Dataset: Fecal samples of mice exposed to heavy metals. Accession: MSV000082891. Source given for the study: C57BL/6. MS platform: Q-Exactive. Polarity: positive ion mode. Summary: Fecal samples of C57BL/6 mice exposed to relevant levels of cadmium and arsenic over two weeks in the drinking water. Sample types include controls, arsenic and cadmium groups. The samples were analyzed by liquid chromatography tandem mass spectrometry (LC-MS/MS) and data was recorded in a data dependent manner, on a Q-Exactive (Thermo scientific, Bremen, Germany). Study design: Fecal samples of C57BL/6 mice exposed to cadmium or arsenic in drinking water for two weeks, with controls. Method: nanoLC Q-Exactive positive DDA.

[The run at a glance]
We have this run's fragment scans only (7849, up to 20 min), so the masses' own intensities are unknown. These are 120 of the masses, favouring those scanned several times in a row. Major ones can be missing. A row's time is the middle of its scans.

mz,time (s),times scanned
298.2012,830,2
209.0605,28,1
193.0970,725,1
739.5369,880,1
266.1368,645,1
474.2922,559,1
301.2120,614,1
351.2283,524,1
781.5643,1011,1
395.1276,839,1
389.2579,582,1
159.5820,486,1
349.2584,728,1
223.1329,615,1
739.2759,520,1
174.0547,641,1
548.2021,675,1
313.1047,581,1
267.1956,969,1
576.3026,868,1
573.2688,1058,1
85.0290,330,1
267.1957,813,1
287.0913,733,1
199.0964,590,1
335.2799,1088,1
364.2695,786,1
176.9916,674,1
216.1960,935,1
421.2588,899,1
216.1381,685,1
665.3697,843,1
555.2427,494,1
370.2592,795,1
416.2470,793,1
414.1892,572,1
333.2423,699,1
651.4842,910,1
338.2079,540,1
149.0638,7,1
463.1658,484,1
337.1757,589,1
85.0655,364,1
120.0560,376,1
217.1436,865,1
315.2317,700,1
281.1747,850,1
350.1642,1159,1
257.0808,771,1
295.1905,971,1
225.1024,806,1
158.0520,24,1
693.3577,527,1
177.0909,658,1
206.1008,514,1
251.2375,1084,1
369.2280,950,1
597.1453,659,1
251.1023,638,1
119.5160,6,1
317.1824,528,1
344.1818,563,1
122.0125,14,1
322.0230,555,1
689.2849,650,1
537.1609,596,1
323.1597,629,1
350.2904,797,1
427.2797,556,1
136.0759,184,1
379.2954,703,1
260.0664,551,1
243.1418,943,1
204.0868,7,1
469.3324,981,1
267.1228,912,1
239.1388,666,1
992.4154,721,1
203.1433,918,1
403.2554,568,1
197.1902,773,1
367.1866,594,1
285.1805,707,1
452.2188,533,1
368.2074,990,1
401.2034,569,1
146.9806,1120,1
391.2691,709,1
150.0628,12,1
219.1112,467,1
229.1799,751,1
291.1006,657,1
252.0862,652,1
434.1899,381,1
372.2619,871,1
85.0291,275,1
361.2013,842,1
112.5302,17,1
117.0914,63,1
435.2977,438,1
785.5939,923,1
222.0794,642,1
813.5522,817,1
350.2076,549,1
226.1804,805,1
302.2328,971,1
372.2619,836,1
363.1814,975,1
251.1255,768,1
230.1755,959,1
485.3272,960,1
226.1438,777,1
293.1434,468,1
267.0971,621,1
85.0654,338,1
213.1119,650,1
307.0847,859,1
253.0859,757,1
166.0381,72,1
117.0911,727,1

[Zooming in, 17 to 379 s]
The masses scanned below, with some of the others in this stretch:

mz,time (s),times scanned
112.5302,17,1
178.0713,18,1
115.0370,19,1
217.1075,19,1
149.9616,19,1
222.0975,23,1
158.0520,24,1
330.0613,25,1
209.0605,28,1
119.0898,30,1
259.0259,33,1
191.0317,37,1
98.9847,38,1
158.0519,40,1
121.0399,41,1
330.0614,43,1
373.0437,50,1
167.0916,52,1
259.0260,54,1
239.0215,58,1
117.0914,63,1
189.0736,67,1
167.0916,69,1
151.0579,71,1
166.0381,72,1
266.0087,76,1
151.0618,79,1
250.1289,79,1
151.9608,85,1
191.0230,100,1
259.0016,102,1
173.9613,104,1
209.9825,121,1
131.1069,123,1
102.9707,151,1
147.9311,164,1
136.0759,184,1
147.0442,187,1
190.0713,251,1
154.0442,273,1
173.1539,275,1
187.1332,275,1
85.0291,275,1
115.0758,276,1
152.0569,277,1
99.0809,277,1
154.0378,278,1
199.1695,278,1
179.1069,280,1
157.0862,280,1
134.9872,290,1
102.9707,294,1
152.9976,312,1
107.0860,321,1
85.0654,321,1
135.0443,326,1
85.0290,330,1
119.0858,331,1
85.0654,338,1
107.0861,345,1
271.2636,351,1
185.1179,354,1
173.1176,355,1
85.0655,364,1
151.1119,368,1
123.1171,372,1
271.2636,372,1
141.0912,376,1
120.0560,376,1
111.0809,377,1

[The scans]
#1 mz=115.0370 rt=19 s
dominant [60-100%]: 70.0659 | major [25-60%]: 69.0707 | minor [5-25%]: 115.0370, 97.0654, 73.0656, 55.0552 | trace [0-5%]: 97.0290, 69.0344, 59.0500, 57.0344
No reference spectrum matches. No formula scored well.

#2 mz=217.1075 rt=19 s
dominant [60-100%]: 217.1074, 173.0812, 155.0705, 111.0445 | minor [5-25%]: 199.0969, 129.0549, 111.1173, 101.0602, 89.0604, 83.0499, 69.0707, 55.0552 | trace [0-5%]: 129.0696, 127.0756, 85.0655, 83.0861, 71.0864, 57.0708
Tentatively Lactone G (AA-DEG), O=C1CCCCC(=O)OCCOCCO1 (C10H16O5, [M+H]+).
Chance of each structure for C10H16O5 [M+H]+: Lactone G (AA-DEG), O=C1CCCCC(=O)OCCOCCO1 (0.61) | none of these (0.39)
Peak formulas, by exact mass: m/z 217.1074 C10H17O5+ (precursor) | m/z 199.0969 C10H15O4+ | m/z 173.0812 C8H13O4+ | m/z 155.0705 C8H11O3+ | m/z 129.0549 C6H9O3+ | m/z 111.1173 C8H15+ | m/z 111.0445 C6H7O2+ | m/z 101.0602 C5H9O2+ | m/z 89.0604 C4H9O2+ | m/z 83.0499 C5H7O+ | m/z 69.0707 C5H9+ | m/z 55.0552 C4H7+

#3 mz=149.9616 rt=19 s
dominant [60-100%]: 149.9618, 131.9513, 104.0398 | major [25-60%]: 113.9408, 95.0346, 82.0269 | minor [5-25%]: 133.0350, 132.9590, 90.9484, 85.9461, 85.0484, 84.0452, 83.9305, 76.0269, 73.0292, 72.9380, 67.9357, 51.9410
Likely inorganic or metal-containing ion. This scan alone may not settle the call.

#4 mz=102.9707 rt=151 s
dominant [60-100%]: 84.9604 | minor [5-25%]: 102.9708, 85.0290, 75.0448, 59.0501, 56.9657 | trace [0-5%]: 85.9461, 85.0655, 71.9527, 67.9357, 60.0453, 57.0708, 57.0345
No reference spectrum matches. No formula scored well. Mass differences fit H2O to 84.9604, CH2O2 to 56.9657.

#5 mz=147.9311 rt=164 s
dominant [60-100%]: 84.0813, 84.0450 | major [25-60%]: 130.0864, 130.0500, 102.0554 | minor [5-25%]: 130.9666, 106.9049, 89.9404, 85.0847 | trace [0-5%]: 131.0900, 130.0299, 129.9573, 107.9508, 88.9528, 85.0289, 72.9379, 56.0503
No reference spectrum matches. No formula scored well.

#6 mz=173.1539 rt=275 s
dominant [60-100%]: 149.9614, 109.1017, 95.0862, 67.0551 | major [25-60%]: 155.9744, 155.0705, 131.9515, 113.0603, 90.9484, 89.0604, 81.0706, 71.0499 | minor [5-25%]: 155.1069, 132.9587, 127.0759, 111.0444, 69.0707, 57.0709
Likely formula C10H20O2 ([M+H]+, ion C10H21O2+).
Chance of each structure for C10H20O2 [M+H]+: Terpin, CC1(O)CCC(C(C)(C)O)CC1 (0.11) | none of these (0.89)
Peak formulas, by exact mass: m/z 109.1017 C8H13+ | m/z 95.0862 C7H11+ | m/z 81.0706 C6H9+ | m/z 71.0499 C4H7O+ | m/z 69.0707 C5H9+ | m/z 67.0551 C5H7+ | m/z 57.0709 C4H9+

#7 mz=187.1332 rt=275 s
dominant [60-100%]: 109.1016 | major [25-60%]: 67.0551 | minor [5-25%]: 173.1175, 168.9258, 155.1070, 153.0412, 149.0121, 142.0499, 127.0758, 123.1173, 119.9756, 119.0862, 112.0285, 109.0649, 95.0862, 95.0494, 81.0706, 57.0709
Likely formula C10H18O3 ([M+H]+, ion C10H19O3+).
Peak formulas, by exact mass: m/z 173.1175 C9H17O3+ | m/z 155.1070 C9H15O2+ | m/z 127.0758 C7H11O2+ | m/z 123.1173 C9H15+ | m/z 119.0862 C9H11+ | m/z 109.1016 C8H13+ | m/z 109.0649 C7H9O+ | m/z 95.0862 C7H11+ | m/z 95.0494 C6H7O+ | m/z 81.0706 C6H9+ | m/z 67.0551 C5H7+ | m/z 57.0709 C4H9+

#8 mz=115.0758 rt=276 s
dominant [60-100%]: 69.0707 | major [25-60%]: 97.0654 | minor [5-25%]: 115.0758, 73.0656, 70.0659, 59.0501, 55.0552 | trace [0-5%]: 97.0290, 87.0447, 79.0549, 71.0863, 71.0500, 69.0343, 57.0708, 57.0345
Likely formula C6H10O2 ([M+H]+, ion C6H11O2+).
Peak formulas, by exact mass: m/z 115.0758 C6H11O2+ (precursor) | m/z 97.0654 C6H9O+ | m/z 73.0656 C4H9O+ | m/z 69.0707 C5H9+ | m/z 59.0501 C3H7O+ | m/z 55.0552 C4H7+

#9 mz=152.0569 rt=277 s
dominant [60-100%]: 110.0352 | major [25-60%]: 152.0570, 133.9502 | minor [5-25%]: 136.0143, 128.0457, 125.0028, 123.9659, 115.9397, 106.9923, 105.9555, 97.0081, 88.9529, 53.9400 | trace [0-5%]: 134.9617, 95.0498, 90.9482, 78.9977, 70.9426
The ion is C5H6N5O+.
Peak formulas, by exact mass: m/z 152.0570 C5H6N5O+ (precursor) | m/z 110.0352 C4H4N3O+

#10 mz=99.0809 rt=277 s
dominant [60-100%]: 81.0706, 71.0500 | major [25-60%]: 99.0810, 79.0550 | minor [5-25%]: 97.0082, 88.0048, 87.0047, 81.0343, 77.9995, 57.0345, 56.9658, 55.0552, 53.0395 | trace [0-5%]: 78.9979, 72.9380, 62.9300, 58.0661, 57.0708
The ion is C6H11O+.
Peak formulas, by exact mass: m/z 99.0810 C6H11O+ (precursor) | m/z 81.0706 C6H9+ | m/z 71.0500 C4H7O+ | m/z 57.0345 C3H5O+ | m/z 55.0552 C4H7+ | m/z 53.0395 C4H5+

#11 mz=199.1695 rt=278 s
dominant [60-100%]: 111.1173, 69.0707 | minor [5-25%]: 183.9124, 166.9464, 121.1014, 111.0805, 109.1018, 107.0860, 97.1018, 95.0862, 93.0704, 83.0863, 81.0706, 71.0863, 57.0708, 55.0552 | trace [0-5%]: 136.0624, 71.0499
The ion is C12H23O2+.
Peak formulas, by exact mass: m/z 121.1014 C9H13+ | m/z 111.1173 C8H15+ | m/z 111.0805 C7H11O+ | m/z 109.1018 C8H13+ | m/z 107.0860 C8H11+ | m/z 97.1018 C7H13+ | m/z 95.0862 C7H11+ | m/z 93.0704 C7H9+ | m/z 83.0863 C6H11+ | m/z 81.0706 C6H9+ | m/z 71.0863 C5H11+ | m/z 71.0499 C4H7O+ | m/z 69.0707 C5H9+ | m/z 57.0708 C4H9+ | m/z 55.0552 C4H7+

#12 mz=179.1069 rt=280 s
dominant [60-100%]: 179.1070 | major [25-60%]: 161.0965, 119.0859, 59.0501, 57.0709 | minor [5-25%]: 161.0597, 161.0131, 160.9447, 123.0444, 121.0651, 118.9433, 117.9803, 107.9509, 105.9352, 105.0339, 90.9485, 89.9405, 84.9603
Likely formula C11H14O2 ([M+H]+, ion C11H15O2+).
Chance of each structure for C11H14O2 [M+H]+: 4-tert-Butylbenzoic acid, CC(C)(C)c1ccc(C(=O)O)cc1 (0.10) | 1-[4-(2-hydroxypropan-2-yl)phenyl]ethanone, CC(=O)c1ccc(C(C)(C)O)cc1 (0.03) | 2-tert-butylbenzoic acid, CC(C)(C)c1ccccc1C(=O)O (0.03) | none of these (0.84)
Peak formulas, by exact mass: m/z 179.1070 C11H15O2+ (precursor) | m/z 161.0965 C11H13O+ | m/z 123.0444 C7H7O2+ | m/z 121.0651 C8H9O+ | m/z 119.0859 C9H11+ | m/z 105.0339 C7H5O+ | m/z 59.0501 C3H7O+ | m/z 57.0709 C4H9+

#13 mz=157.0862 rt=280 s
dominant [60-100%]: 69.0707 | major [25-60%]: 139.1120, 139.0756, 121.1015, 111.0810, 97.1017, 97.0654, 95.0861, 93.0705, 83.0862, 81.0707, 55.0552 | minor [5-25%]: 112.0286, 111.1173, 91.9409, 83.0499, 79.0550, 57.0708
The ion is C8H13O3+.
Peak formulas, by exact mass: m/z 139.0756 C8H11O2+ | m/z 111.0810 C7H11O+ | m/z 97.0654 C6H9O+ | m/z 95.0861 C7H11+ | m/z 93.0705 C7H9+ | m/z 83.0862 C6H11+ | m/z 83.0499 C5H7O+ | m/z 81.0707 C6H9+ | m/z 79.0550 C6H7+ | m/z 69.0707 C5H9+ | m/z 57.0708 C4H9+ | m/z 55.0552 C4H7+

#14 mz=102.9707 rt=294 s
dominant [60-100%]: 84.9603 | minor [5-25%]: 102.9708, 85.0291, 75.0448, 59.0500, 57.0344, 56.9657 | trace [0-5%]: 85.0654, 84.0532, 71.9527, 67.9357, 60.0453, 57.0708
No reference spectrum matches. No formula scored well. Mass differences fit H2O to 84.9603, CH2O2 to 56.9657.

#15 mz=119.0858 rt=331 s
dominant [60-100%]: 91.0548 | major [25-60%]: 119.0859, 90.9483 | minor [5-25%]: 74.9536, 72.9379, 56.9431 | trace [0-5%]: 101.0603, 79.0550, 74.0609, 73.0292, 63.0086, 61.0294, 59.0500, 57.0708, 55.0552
The ion is C9H11+. Possibly formed in the source.
Peak formulas, by exact mass: m/z 119.0859 C9H11+ (precursor) | m/z 91.0548 C7H7+ | m/z 55.0552 C4H7+

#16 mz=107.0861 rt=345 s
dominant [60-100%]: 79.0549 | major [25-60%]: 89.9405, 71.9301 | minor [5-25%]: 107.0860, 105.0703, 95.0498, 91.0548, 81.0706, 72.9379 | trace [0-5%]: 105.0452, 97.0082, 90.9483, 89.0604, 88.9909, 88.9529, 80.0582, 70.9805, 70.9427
The ion is C8H11+. Possibly formed in the source.
Peak formulas, by exact mass: m/z 107.0860 C8H11+ (precursor) | m/z 91.0548 C7H7+ | m/z 81.0706 C6H9+ | m/z 79.0549 C6H7+

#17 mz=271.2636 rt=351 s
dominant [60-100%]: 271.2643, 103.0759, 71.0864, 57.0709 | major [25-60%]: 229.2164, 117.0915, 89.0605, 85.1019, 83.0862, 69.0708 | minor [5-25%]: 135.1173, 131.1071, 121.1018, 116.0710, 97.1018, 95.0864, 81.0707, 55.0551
Likely formula C17H34O2 ([M+H]+, ion C17H35O2+).
Chance of each structure for C17H34O2 [M+H]+: Methyl hexadecanoate, CCCCCCCCCCCCCCCC(=O)OC (0.38) | none of these (0.62)
Peak formulas, by exact mass: m/z 271.2643 C17H35O2+ (precursor) | m/z 229.2164 C14H29O2+ | m/z 135.1173 C10H15+ | m/z 131.1071 C7H15O2+ | m/z 121.1018 C9H13+ | m/z 117.0915 C6H13O2+ | m/z 103.0759 C5H11O2+ | m/z 97.1018 C7H13+ | m/z 95.0864 C7H11+ | m/z 85.1019 C6H13+ | m/z 83.0862 C6H11+ | m/z 81.0707 C6H9+ | m/z 71.0864 C5H11+ | m/z 69.0708 C5H9+ | m/z 57.0709 C4H9+ | m/z 55.0551 C4H7+

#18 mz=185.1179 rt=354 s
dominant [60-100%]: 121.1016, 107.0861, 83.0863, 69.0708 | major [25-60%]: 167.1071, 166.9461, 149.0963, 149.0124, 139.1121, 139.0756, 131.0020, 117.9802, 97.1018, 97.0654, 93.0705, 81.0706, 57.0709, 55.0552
Likely formula C10H16O3 ([M+H]+, ion C10H17O3+).
Peak formulas, by exact mass: m/z 167.1071 C10H15O2+ | m/z 149.0963 C10H13O+ | m/z 139.1121 C9H15O+ | m/z 139.0756 C8H11O2+ | m/z 121.1016 C9H13+ | m/z 107.0861 C8H11+ | m/z 97.1018 C7H13+ | m/z 97.0654 C6H9O+ | m/z 93.0705 C7H9+ | m/z 83.0863 C6H11+ | m/z 81.0706 C6H9+ | m/z 69.0708 C5H9+ | m/z 57.0709 C4H9+ | m/z 55.0552 C4H7+

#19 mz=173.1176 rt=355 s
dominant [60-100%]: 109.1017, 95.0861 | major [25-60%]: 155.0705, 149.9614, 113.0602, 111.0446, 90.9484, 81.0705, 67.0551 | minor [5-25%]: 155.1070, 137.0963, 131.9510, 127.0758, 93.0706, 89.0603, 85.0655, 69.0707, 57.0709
The ion is C9H17O3+.
Peak formulas, by exact mass: m/z 155.1070 C9H15O2+ | m/z 137.0963 C9H13O+ | m/z 127.0758 C7H11O2+ | m/z 113.0602 C6H9O2+ | m/z 111.0446 C6H7O2+ | m/z 109.1017 C8H13+ | m/z 95.0861 C7H11+ | m/z 93.0706 C7H9+ | m/z 89.0603 C4H9O2+ | m/z 85.0655 C5H9O+ | m/z 81.0705 C6H9+ | m/z 69.0707 C5H9+ | m/z 67.0551 C5H7+ | m/z 57.0709 C4H9+

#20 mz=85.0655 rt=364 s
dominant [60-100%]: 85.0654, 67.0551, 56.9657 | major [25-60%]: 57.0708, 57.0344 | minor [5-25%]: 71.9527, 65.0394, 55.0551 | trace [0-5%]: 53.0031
Likely formula C5H8O ([M+H]+, ion C5H9O+).
Chance of each structure for C5H8O [M+H]+: Cyclopentanone, O=C1CCCC1 (0.42) | none of these (0.58)
Peak formulas, by exact mass: m/z 85.0654 C5H9O+ (precursor) | m/z 67.0551 C5H7+ | m/z 57.0708 C4H9+ | m/z 57.0344 C3H5O+ | m/z 55.0551 C4H7+

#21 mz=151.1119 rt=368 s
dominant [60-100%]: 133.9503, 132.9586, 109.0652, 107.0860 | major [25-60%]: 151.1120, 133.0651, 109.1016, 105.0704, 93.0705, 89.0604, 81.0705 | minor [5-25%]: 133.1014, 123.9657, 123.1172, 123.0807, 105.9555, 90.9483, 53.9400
The ion is C10H15O+.
Peak formulas, by exact mass: m/z 151.1120 C10H15O+ (precursor) | m/z 133.1014 C10H13+ | m/z 123.1172 C9H15+ | m/z 123.0807 C8H11O+ | m/z 109.1016 C8H13+ | m/z 109.0652 C7H9O+ | m/z 107.0860 C8H11+ | m/z 105.0704 C8H9+ | m/z 93.0705 C7H9+ | m/z 81.0705 C6H9+

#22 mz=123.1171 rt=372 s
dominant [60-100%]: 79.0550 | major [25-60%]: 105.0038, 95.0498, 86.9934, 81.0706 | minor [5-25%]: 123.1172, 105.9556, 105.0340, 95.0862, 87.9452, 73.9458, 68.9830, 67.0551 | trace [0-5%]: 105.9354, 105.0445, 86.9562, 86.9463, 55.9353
The ion is C9H15+. Another ion of the same compound would help confirm this.
Peak formulas, by exact mass: m/z 123.1172 C9H15+ (precursor) | m/z 95.0862 C7H11+ | m/z 81.0706 C6H9+ | m/z 79.0550 C6H7+ | m/z 67.0551 C5H7+

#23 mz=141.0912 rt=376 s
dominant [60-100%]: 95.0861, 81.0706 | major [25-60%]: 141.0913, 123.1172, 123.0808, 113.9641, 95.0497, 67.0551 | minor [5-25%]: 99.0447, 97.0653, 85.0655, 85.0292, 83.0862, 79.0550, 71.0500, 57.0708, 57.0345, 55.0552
Likely formula C8H12O2 ([M+H]+, ion C8H13O2+).
Peak formulas, by exact mass: m/z 141.0913 C8H13O2+ (precursor) | m/z 123.0808 C8H11O+ | m/z 99.0447 C5H7O2+ | m/z 97.0653 C6H9O+ | m/z 95.0861 C7H11+ | m/z 95.0497 C6H7O+ | m/z 85.0655 C5H9O+ | m/z 85.0292 C4H5O2+ | m/z 83.0862 C6H11+ | m/z 81.0706 C6H9+ | m/z 79.0550 C6H7+ | m/z 71.0500 C4H7O+ | m/z 67.0551 C5H7+ | m/z 57.0708 C4H9+ | m/z 57.0345 C3H5O+ | m/z 55.0552 C4H7+

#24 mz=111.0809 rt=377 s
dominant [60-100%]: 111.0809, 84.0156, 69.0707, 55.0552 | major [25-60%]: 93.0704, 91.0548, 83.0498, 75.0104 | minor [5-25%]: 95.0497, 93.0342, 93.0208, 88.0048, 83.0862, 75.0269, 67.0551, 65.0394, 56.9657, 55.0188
The ion is C7H11O+.
Peak formulas, by exact mass: m/z 111.0809 C7H11O+ (precursor) | m/z 95.0497 C6H7O+ | m/z 93.0704 C7H9+ | m/z 83.0862 C6H11+ | m/z 83.0498 C5H7O+ | m/z 69.0707 C5H9+ | m/z 67.0551 C5H7+ | m/z 65.0394 C5H5+ | m/z 55.0552 C4H7+ | m/z 55.0188 C3H3O+

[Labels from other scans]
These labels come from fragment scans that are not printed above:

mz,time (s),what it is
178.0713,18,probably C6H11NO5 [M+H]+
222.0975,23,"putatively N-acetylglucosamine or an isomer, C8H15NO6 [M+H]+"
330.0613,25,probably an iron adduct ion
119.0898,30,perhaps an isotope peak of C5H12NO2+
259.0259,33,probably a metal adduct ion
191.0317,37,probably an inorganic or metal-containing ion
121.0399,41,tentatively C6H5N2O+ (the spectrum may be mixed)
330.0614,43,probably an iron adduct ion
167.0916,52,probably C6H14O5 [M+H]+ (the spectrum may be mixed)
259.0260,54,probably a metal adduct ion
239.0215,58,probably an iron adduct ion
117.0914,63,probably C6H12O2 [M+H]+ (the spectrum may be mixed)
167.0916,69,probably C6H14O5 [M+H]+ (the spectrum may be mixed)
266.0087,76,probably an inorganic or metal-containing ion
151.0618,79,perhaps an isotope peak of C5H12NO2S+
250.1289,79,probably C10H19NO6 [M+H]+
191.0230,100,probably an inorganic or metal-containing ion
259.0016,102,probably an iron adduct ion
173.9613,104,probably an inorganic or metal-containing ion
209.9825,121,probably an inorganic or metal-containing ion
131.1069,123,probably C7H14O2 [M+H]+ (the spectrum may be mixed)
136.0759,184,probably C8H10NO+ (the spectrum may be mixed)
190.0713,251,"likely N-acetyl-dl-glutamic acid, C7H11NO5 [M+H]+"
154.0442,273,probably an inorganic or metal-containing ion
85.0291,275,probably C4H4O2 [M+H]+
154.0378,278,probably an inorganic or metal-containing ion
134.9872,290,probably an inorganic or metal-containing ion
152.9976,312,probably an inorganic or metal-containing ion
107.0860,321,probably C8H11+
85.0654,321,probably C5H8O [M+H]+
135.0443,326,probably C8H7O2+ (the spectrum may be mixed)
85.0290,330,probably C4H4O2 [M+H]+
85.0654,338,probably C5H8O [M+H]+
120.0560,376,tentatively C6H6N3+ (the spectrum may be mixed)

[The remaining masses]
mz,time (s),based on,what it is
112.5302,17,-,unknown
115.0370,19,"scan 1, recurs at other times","unknown (perhaps background, or a peak's tail)"
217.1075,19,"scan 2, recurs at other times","tentatively Lactone G (AA-DEG), C10H16O5 [M+H]+, usually a lab contaminant (perhaps background, or a peak's tail)"
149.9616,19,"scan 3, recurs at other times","probably an inorganic or metal-containing ion (perhaps background, or a peak's tail)"
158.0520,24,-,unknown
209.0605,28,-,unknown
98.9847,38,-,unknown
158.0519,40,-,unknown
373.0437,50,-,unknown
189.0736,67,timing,probably [M+Na]+ of the molecule that gives 167.0916 (C6H14O5)
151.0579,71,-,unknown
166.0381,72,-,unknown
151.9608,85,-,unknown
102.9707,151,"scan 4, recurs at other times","unknown (perhaps background, or a peak's tail)"
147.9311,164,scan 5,unknown
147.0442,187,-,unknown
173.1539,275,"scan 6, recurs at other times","probably C10H20O2 [M+H]+ (perhaps background, or a peak's tail)"
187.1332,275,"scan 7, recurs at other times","probably C10H18O3 [M+H]+ (perhaps background, or a peak's tail)"
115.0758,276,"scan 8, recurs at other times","probably C6H10O2 [M+H]+ (perhaps background, or a peak's tail)"
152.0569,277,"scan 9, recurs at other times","C5H6N5O+ (perhaps background, or a peak's tail)"
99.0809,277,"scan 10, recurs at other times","C6H11O+ (perhaps background, or a peak's tail)"
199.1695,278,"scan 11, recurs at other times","C12H23O2+ (perhaps background, or a peak's tail)"
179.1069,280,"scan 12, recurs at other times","probably C11H14O2 [M+H]+ (perhaps background, or a peak's tail)"
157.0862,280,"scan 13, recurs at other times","C8H13O3+ (perhaps background, or a peak's tail)"
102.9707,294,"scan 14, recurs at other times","unknown (perhaps background, or a peak's tail)"
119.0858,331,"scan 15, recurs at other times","probably C9H11+ (perhaps background, or a peak's tail)"
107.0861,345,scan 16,probably C8H11+
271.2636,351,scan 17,probably C17H34O2 [M+H]+
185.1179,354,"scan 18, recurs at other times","probably C10H16O3 [M+H]+ (perhaps background, or a peak's tail)"
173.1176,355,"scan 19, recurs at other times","C9H17O3+ (perhaps background, or a peak's tail)"
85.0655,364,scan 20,probably C5H8O [M+H]+
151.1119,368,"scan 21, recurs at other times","C10H15O+ (perhaps background, or a peak's tail)"
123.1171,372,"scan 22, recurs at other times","probably C9H15+ (perhaps background, or a peak's tail)"
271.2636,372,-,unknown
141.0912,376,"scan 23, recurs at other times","probably C8H12O2 [M+H]+ (perhaps background, or a peak's tail)"
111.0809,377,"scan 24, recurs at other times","C7H11O+ (perhaps background, or a peak's tail)"

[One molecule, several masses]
- At 69 s, 2 masses probably come from one molecule, C6H14O5: 167.0916 [M+H]+ and 189.0736 [M+Na]+.